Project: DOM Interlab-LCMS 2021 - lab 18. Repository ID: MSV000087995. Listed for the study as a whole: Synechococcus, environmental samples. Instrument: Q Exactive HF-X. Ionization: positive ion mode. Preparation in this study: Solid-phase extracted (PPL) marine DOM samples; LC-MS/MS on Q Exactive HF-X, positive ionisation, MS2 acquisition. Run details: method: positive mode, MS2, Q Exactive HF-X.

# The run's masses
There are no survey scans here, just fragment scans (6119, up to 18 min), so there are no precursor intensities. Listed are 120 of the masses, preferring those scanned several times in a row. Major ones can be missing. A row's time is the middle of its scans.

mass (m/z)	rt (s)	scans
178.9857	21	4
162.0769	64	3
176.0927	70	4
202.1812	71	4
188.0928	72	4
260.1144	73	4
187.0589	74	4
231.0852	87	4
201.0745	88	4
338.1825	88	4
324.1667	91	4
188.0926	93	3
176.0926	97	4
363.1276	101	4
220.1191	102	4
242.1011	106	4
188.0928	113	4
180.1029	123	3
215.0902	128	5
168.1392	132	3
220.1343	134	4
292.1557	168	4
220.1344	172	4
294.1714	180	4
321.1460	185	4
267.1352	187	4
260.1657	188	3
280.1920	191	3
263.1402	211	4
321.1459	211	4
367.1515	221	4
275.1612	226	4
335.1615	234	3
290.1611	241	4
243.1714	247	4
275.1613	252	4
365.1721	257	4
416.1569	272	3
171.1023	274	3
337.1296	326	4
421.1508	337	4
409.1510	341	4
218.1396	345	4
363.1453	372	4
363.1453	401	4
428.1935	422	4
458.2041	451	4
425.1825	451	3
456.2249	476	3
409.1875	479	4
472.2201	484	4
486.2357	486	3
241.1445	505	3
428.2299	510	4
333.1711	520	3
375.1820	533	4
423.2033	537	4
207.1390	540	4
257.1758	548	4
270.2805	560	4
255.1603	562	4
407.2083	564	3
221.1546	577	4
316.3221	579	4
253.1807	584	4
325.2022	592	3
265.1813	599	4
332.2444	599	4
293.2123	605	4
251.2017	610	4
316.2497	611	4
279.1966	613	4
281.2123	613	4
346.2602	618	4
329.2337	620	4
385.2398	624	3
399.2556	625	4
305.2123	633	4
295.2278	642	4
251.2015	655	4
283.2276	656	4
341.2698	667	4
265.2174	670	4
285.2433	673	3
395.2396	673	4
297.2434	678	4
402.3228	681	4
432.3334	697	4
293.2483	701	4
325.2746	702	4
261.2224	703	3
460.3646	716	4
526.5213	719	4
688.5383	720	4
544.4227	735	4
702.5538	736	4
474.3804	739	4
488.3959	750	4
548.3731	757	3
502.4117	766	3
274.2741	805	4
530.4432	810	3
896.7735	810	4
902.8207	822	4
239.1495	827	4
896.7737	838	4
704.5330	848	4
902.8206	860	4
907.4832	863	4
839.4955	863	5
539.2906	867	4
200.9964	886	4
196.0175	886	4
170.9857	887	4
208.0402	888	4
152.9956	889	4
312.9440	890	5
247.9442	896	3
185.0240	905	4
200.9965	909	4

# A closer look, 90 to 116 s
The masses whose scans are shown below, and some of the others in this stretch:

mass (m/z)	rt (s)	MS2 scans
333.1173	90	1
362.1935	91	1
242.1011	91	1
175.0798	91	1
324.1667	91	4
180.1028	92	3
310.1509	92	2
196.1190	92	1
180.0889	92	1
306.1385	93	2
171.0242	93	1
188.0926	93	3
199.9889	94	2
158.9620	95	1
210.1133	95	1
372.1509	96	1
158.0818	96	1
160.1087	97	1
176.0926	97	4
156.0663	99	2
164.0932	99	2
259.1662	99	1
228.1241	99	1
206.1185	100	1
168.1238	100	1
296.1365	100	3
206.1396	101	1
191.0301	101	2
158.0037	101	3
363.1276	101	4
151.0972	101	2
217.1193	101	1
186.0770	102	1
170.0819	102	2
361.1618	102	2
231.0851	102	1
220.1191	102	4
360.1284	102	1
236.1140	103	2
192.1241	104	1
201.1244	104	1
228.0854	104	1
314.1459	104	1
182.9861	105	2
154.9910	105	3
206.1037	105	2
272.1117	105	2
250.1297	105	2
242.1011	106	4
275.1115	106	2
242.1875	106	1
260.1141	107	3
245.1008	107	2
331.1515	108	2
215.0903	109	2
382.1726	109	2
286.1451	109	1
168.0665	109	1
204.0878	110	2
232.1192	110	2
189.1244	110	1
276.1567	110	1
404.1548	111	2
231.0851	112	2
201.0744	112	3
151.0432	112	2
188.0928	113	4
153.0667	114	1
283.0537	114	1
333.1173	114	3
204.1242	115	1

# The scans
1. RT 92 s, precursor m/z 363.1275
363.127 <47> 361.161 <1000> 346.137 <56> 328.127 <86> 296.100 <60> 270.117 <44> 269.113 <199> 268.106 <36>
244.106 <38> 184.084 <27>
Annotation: The ion is C13H24NaO10+. This ion alone may not settle the call. Some main peaks are unassigned, so the spectrum may be mixed.

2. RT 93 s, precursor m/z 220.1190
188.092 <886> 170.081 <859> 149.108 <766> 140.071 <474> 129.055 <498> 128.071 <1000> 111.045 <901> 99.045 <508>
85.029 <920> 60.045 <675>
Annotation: Ion C9H18NO5+, likely [M+H]+ of C9H17NO5; structure open. Estimated probability 0.93. Class: Organooxygen compounds.
Fragment ions: 60.045 C2H6NO+ (loss of C7H12O4); 85.029 C4H5O2+ (loss of C5H13NO3); 99.045 C5H7O2+ (loss of C4H11NO3); 111.045 C6H7O2+; 128.071 C6H10NO2+ (loss of C3H8O3); 129.055 C6H9O3+ (loss of C3H9NO2); 140.071 C7H10NO2+; 170.081 C8H12NO3+; 188.092 C8H14NO4+ (loss of CH4O)

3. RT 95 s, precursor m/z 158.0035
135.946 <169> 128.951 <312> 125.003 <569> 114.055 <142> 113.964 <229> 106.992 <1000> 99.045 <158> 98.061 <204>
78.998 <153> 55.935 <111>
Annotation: Unassigned.

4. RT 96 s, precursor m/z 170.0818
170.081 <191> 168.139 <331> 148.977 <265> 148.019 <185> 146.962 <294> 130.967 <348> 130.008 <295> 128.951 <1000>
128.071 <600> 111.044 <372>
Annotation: The ion is C8H12NO3+. Possibly formed in the source. Some main peaks are unassigned, so the spectrum may be mixed.

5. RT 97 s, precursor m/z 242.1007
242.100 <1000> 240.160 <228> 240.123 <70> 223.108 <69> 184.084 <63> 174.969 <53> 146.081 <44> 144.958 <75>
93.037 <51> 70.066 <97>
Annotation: Elutes with scan 2, and together they fit one molecule, C9H17NO5, as [M+H]+ there and [M+Na]+ here. That would make the ion C9H17NNaO5+.

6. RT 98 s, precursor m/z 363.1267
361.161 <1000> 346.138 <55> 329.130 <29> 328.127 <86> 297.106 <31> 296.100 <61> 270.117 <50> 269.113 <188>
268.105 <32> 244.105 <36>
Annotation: Ion formula probably C13H24NaO10+. This ion alone may not settle the call. Some main peaks are unassigned, so the spectrum may be mixed.

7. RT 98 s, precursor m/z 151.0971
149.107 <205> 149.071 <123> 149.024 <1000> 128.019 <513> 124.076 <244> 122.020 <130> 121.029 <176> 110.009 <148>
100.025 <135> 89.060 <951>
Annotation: Ion C6H15O4+, likely [M+H]+ of C6H14O4; structure open.

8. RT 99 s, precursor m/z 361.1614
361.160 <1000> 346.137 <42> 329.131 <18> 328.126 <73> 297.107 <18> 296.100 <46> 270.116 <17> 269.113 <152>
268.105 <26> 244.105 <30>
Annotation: Ion C15H25N2O8+, likely [M+H]+ of C15H24N2O8; structure open. Estimated probability 0.96. Class: Carboxylic acids and derivatives.
Fragment ions: 244.105 C10H16N2O5+•; 268.105 C12H16N2O5+•; 269.113 C12H17N2O5+ (loss of C3H8O3); 296.100 C13H16N2O6+•; 297.107 C13H17N2O6+; 328.126 C14H20N2O7+•; 346.137 C14H22N2O8+•; 361.160 precursor

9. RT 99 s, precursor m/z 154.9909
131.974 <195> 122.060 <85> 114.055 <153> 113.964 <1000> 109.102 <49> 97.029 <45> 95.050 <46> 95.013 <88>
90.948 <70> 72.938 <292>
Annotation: Reads as iron adduct ion (FeC4H7N2O+). Estimated probability 0.96.

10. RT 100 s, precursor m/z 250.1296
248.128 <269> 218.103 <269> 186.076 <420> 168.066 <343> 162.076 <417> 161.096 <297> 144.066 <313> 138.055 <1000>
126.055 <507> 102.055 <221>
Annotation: Ion C10H20NO6+, likely [M+H]+ of C10H19NO6; structure open. Estimated probability 0.89. Class: Organooxygen compounds.
Fragment ions: 102.055 C4H8NO2+ (loss of C6H12O4); 126.055 C6H8NO2+; 138.055 C7H8NO2+; 144.066 C6H10NO3+ (loss of C4H10O3); 162.076 C6H12NO4+ (loss of C4H8O2); 168.066 C8H10NO3+; 186.076 C8H12NO4+; 218.103 C9H16NO5+ (loss of CH4O)

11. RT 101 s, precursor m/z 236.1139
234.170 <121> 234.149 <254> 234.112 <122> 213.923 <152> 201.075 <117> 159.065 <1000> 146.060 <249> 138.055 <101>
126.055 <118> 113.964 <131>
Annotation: Ion formula probably C9H18NO6+. Estimated probability 0.85.
Fragment ions: 159.065 C7H11O4+ (loss of C2H7NO2); 201.075 C9H13O5+ (loss of H2O + NH3)

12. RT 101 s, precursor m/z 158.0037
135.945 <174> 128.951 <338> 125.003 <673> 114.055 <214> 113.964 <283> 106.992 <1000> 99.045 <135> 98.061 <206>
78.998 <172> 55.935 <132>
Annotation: No annotation.

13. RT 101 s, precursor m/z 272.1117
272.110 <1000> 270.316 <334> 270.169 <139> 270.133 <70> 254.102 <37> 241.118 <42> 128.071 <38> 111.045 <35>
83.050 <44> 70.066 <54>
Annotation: Elutes with scan 10, and together they fit one molecule, C10H19NO6, as [M+H]+ there and [M+Na]+ here. The ion is then C10H19NNaO6+.

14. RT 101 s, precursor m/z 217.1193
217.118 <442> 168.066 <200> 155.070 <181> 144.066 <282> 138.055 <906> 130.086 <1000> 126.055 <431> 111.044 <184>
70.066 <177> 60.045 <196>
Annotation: Ion formula probably C9H17N2O4+. Estimated probability 0.84.
Fragment ions: 60.045 C2H6NO+ (loss of C7H11NO3); 70.066 C4H8N+ (loss of C5H9NO4); 111.044 C6H7O2+ (loss of C3H10N2O2); 126.055 C6H8NO2+ (loss of C3H9NO2); 130.086 C6H12NO2+ (loss of C3H5NO2); 138.055 C7H8NO2+; 144.066 C6H10NO3+ (loss of C3H7NO); 155.070 C8H11O3+ (loss of CH6N2O); 168.066 C8H10NO3+; 217.118 precursor

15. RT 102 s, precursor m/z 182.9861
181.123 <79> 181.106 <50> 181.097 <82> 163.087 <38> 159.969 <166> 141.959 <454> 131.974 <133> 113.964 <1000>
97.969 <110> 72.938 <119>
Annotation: Reads as inorganic or metal-containing ion. Estimated probability 0.80.

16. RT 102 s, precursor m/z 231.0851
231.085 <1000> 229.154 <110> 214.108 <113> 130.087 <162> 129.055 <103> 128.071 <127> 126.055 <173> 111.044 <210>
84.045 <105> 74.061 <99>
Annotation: Fragments with one fitting formula: 111.044 C6H7O2+, 84.045 C4H6NO+, 74.061 C3H8NO+. Possible markers: 84.045 (glutamate or glutamine fragment).

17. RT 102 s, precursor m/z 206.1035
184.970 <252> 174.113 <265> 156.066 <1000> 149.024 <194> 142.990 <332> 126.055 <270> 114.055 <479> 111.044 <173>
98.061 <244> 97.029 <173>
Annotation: Ion formula probably C8H16NO5+. Estimated probability 0.66.
Possible structures for C8H15NO5 [M+H]+ (probability): COC1OC(CO)C(O)C1NC(C)=O (15%); 2-(Acetylamino)-2,6-Dideoxy-Alpha-Galactopyranose, CC(=O)NC1C(O)OC(C)C(O)C1O (12%); N-(3,5-dihydroxy-2-methoxyoxan-4-yl)acetamide, COC1OCC(O)C(NC(C)=O)C1O (5%); something else (68%)
Fragment ions: 97.029 C5H5O2+; 98.061 C5H8NO+ (loss of C3H8O4); 111.044 C6H7O2+; 114.055 C5H8NO2+ (loss of C3H8O3); 126.055 C6H8NO2+; 156.066 C7H10NO3+

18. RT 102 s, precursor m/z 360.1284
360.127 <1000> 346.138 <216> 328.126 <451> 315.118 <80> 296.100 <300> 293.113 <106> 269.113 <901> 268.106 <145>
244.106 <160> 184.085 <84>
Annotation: No annotation.

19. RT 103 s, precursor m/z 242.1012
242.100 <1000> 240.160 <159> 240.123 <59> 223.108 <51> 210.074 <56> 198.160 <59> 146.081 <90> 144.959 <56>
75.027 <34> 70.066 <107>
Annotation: Elutes with scan 2, and the two masses fit one molecule, C9H17NO5, as [M+H]+ there and [M+Na]+ here. The ion is then C9H17NNaO5+.
Fragment ions: 70.066 C4H8N+ (loss of C5H9NaO5); 146.081 C6H12NO3+ (loss of C3H5NaO2); 210.074 C8H13NNaO4+ (loss of CH4O); 242.100 precursor

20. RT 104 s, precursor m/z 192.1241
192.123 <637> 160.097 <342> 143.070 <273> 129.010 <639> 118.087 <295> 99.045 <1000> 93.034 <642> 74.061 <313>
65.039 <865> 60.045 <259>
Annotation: Ion C8H18NO4+, likely [M+H]+ of C8H17NO4; structure open. Estimated probability 0.83.
Fragment ions: 60.045 C2H6NO+ (loss of C6H12O3); 65.039 C5H5+; 74.061 C3H8NO+ (loss of C5H10O3); 93.034 C6H5O+; 99.045 C5H7O2+; 118.087 C5H12NO2+ (loss of C3H6O2); 143.070 C7H11O3+; 160.097 C7H14NO3+ (loss of CH4O); 192.123 precursor

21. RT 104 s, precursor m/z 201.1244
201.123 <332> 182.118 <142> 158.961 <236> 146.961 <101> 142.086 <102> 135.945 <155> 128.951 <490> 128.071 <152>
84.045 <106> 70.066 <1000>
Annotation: Ion formula probably C9H17N2O3+. The call may need more than this one scan. Estimated probability 0.79.
Fragment ions: 70.066 C4H8N+ (loss of C5H9NO3); 84.045 C4H6NO+ (loss of C5H11NO2); 128.071 C6H10NO2+ (loss of C3H7NO); 142.086 C7H12NO2+ (loss of C2H5NO); 201.123 precursor

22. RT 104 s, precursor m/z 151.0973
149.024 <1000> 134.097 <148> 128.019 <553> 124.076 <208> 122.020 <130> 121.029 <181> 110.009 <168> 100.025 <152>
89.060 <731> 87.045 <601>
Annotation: Ion formula probably C6H15O4+.

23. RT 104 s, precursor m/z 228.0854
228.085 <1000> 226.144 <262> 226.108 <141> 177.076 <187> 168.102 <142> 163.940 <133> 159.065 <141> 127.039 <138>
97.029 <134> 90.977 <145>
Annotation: Ion C8H15NNaO5+, likely [M+Na]+ of C8H15NO5; structure open. This ion alone may not settle the call. Estimated probability 0.71.
Fragment ions: 97.029 C5H5O2+; 127.039 C6H7O3+; 159.065 C7H11O4+ (loss of CH4NNaO); 177.076 C7H13O5+ (loss of CH2NNa); 228.085 precursor

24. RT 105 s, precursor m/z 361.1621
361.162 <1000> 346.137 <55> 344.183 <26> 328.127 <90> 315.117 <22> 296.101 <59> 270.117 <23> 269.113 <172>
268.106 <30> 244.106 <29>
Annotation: Ion C15H25N2O8+, likely [M+H]+ of C15H24N2O8; structure open. Estimated probability 0.82.
Fragment ions: 244.106 C10H16N2O5+•; 268.106 C12H16N2O5+•; 269.113 C12H17N2O5+ (loss of C3H8O3); 296.101 C13H16N2O6+•; 328.127 C14H20N2O7+•; 346.137 C14H22N2O8+•; 361.162 precursor

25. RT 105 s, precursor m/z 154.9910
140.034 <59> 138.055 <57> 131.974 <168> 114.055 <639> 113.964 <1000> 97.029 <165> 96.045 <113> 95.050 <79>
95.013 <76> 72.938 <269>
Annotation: Reads as iron adduct ion (FeC4H7N2O+). Estimated probability 0.88.

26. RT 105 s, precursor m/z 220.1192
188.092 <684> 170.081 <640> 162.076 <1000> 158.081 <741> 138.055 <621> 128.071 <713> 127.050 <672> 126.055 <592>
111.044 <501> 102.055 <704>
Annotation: Ion C9H18NO5+, likely [M+H]+ of C9H17NO5; structure open. Estimated probability 0.96. Class: Organooxygen compounds.
Fragment ions: 102.055 C4H8NO2+ (loss of C5H10O3); 111.044 C6H7O2+; 126.055 C6H8NO2+; 128.071 C6H10NO2+ (loss of C3H8O3); 138.055 C7H8NO2+; 158.081 C7H12NO3+ (loss of C2H6O2); 162.076 C6H12NO4+ (loss of C3H6O); 170.081 C8H12NO3+; 188.092 C8H14NO4+ (loss of CH4O)

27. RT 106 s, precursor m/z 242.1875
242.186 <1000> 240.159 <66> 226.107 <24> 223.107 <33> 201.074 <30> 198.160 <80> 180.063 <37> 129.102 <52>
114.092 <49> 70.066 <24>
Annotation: Fragments with one fitting formula: 70.066 C4H8N+. Possible markers: 70.066 (proline immonium).

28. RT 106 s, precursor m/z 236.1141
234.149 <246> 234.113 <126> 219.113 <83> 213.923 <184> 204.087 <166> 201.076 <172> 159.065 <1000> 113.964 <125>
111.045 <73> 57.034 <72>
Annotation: The ion is C9H18NO6+. A better scan would help confirm this. Estimated probability 0.97.
Possible structures for C9H14O6 [M+NH4]+ (probability): triacetin, CC(=O)OCC(COC(C)=O)OC(C)=O (29%); something else (71%)
Fragment ions: 57.034 C3H5O+ (loss of C6H13NO5); 111.045 C6H7O2+; 159.065 C7H11O4+ (loss of C2H7NO2); 201.076 C9H13O5+ (loss of H2O + NH3); 204.087 C8H14NO5+ (loss of CH4O)

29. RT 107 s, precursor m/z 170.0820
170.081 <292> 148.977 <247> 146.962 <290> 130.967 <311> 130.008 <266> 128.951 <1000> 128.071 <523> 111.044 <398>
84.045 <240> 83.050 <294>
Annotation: The ion is C8H12NO3+.

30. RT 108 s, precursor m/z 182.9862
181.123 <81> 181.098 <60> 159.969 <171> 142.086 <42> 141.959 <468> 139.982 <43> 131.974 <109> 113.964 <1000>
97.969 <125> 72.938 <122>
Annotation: Reads as inorganic or metal-containing ion. Estimated probability 0.80.

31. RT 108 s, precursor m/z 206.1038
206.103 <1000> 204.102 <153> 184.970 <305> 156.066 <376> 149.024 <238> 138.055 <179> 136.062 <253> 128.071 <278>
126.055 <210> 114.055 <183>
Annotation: Comes out with scan 23, and the two masses fit one molecule, C8H15NO5, as [M+Na]+ there and [M+H]+ here. The ion is then C8H16NO5+.
Fragment ions: 114.055 C5H8NO2+ (loss of C3H8O3); 126.055 C6H8NO2+; 128.071 C6H10NO2+ (loss of C2H6O3); 138.055 C7H8NO2+; 156.066 C7H10NO3+; 206.103 precursor

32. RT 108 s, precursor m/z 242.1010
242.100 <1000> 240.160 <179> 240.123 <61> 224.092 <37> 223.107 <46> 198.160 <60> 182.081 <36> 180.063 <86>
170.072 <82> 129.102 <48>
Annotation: This mass peaks at the same time as that of scan 2, and together they fit one molecule, C9H17NO5, as [M+H]+ there and [M+Na]+ here. The ion is then C9H17NNaO5+.

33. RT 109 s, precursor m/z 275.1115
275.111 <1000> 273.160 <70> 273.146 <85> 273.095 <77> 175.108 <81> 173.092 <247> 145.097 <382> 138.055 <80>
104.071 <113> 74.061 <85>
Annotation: Fragments with one fitting formula: 173.092 C7H13N2O3+, 145.097 C6H13N2O2+, 104.071 C4H10NO2+, 74.061 C3H8NO+.

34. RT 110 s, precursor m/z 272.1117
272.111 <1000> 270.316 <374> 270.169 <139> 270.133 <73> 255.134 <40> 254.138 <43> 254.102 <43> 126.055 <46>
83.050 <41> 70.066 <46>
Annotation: Appears at about the same time as scan 10, and the two masses fit one molecule, C10H19NO6, as [M+H]+ there and [M+Na]+ here. From this scan alone: Fragments with one fitting formula: 83.050 C5H7O+, 70.066 C4H8N+.

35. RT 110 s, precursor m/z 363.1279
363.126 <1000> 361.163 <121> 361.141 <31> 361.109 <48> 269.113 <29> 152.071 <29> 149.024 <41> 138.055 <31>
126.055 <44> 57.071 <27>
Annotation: Fragments with one fitting formula: 57.071 C4H9+.

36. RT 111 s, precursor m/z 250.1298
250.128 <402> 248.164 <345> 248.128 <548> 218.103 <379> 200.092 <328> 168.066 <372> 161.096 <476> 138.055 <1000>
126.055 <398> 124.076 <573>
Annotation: Ion C10H20NO6+, likely [M+H]+ of C10H19NO6; structure open. Estimated probability 0.89. Class: Organooxygen compounds.
Fragment ions: 124.076 C7H10NO+; 126.055 C6H8NO2+; 138.055 C7H8NO2+; 168.066 C8H10NO3+; 200.092 C9H14NO4+; 218.103 C9H16NO5+ (loss of CH4O); 250.128 precursor

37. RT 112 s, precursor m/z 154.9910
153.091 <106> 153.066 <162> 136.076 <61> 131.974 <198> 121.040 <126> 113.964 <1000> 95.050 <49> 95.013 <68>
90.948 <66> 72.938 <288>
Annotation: Reads as iron adduct ion (FeC4H7N2O+). Estimated probability 0.87.

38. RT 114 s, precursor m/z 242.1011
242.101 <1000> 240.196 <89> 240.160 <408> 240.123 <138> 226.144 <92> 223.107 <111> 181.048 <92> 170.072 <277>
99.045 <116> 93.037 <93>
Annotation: This mass peaks at the same time as that of scan 2, and together they fit one molecule, C9H17NO5, as [M+H]+ there and [M+Na]+ here. The ion is then C9H17NNaO5+.

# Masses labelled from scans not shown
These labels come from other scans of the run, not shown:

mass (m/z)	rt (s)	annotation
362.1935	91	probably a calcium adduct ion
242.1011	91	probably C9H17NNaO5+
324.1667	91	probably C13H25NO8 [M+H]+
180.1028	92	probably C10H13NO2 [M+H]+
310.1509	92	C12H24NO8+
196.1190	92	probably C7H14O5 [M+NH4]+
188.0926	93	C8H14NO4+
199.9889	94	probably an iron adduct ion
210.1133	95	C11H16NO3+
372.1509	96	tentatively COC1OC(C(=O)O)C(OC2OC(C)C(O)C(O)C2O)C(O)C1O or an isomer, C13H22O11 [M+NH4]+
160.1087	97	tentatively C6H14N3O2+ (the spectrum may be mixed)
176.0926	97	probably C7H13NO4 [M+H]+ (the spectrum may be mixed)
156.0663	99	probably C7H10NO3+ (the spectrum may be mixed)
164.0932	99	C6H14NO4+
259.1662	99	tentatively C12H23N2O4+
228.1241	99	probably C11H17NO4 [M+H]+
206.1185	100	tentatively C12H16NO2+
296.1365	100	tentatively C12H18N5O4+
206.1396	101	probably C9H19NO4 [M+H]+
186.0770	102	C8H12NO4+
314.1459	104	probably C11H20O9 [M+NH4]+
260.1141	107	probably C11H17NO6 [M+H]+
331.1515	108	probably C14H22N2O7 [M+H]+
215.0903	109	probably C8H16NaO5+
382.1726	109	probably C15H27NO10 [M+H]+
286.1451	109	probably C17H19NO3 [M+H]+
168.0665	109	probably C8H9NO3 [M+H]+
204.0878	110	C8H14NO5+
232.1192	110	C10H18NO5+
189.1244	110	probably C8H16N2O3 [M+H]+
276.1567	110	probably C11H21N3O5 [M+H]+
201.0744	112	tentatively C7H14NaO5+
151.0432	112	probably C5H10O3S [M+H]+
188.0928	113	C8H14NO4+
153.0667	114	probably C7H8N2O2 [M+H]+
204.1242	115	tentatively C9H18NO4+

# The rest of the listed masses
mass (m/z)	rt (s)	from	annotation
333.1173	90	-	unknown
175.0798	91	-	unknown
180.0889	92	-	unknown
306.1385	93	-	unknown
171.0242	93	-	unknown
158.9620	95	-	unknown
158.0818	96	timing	probably [M+H-H2O]+ of the molecule that gives 176.0926 (C7H13NO4)
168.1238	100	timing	probably [M+NH4]+ of the molecule that gives 151.0972 (C6H14O4)
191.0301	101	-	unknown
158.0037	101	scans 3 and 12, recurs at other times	unknown (perhaps background, or a peak's tail)
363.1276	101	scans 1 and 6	probably C13H24NaO10+ (the spectrum may be mixed)
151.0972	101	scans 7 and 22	probably C6H14O4 [M+H]+
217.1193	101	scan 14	tentatively C9H17N2O4+
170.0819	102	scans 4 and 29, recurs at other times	probably C8H12NO3+ (the spectrum may be mixed) (perhaps background, or a peak's tail)
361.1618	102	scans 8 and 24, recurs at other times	probably C15H24N2O8 [M+H]+ (perhaps background, or a peak's tail)
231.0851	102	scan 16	unknown
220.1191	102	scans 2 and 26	probably C9H17NO5 [M+H]+
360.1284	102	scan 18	unknown
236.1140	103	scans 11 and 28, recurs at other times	tentatively C9H18NO6+ (perhaps background, or a peak's tail)
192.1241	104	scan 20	probably C8H17NO4 [M+H]+
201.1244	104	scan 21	tentatively C9H17N2O3+
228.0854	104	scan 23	probably C8H15NO5 [M+Na]+
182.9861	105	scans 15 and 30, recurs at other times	probably an inorganic or metal-containing ion (perhaps background, or a peak's tail)
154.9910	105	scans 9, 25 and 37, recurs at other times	probably an iron adduct ion (perhaps background, or a peak's tail)
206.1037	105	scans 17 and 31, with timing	probably [M+H]+ of the molecule that gives 228.0854 (C8H15NO5)
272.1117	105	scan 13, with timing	probably [M+Na]+ of the molecule that gives 250.1297 (C10H19NO6)
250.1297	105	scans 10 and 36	probably C10H19NO6 [M+H]+
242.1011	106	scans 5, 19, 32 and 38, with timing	probably [M+Na]+ of the molecule that gives 220.1191 (C9H17NO5)
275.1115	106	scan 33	unknown
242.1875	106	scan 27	unknown
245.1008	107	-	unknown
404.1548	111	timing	probably [M+Na]+ of the molecule that gives 382.1726 (C15H27NO10)
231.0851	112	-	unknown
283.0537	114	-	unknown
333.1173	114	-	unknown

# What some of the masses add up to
- At 97 s, 2 masses probably come from one molecule, C7H13NO4: 176.0926 [M+H]+ and 158.0818 [M+H-H2O]+.
- At 101 s, 2 masses probably come from one molecule, C6H14O4: 151.0972 [M+H]+ and 168.1238 [M+NH4]+.
- At 102 s, 2 masses probably come from one molecule, C9H17NO5: 220.1191 [M+H]+ and 242.1011 [M+Na]+.
- At 104 s, 2 masses probably come from one molecule, C8H15NO5: 228.0854 [M+Na]+ and 206.1037 [M+H]+.
- At 105 s, 2 masses probably come from one molecule, C10H19NO6: 250.1297 [M+H]+ and 272.1117 [M+Na]+.
- At 109 s, 2 masses probably come from one molecule, C15H27NO10: 382.1726 [M+H]+ and 404.1548 [M+Na]+.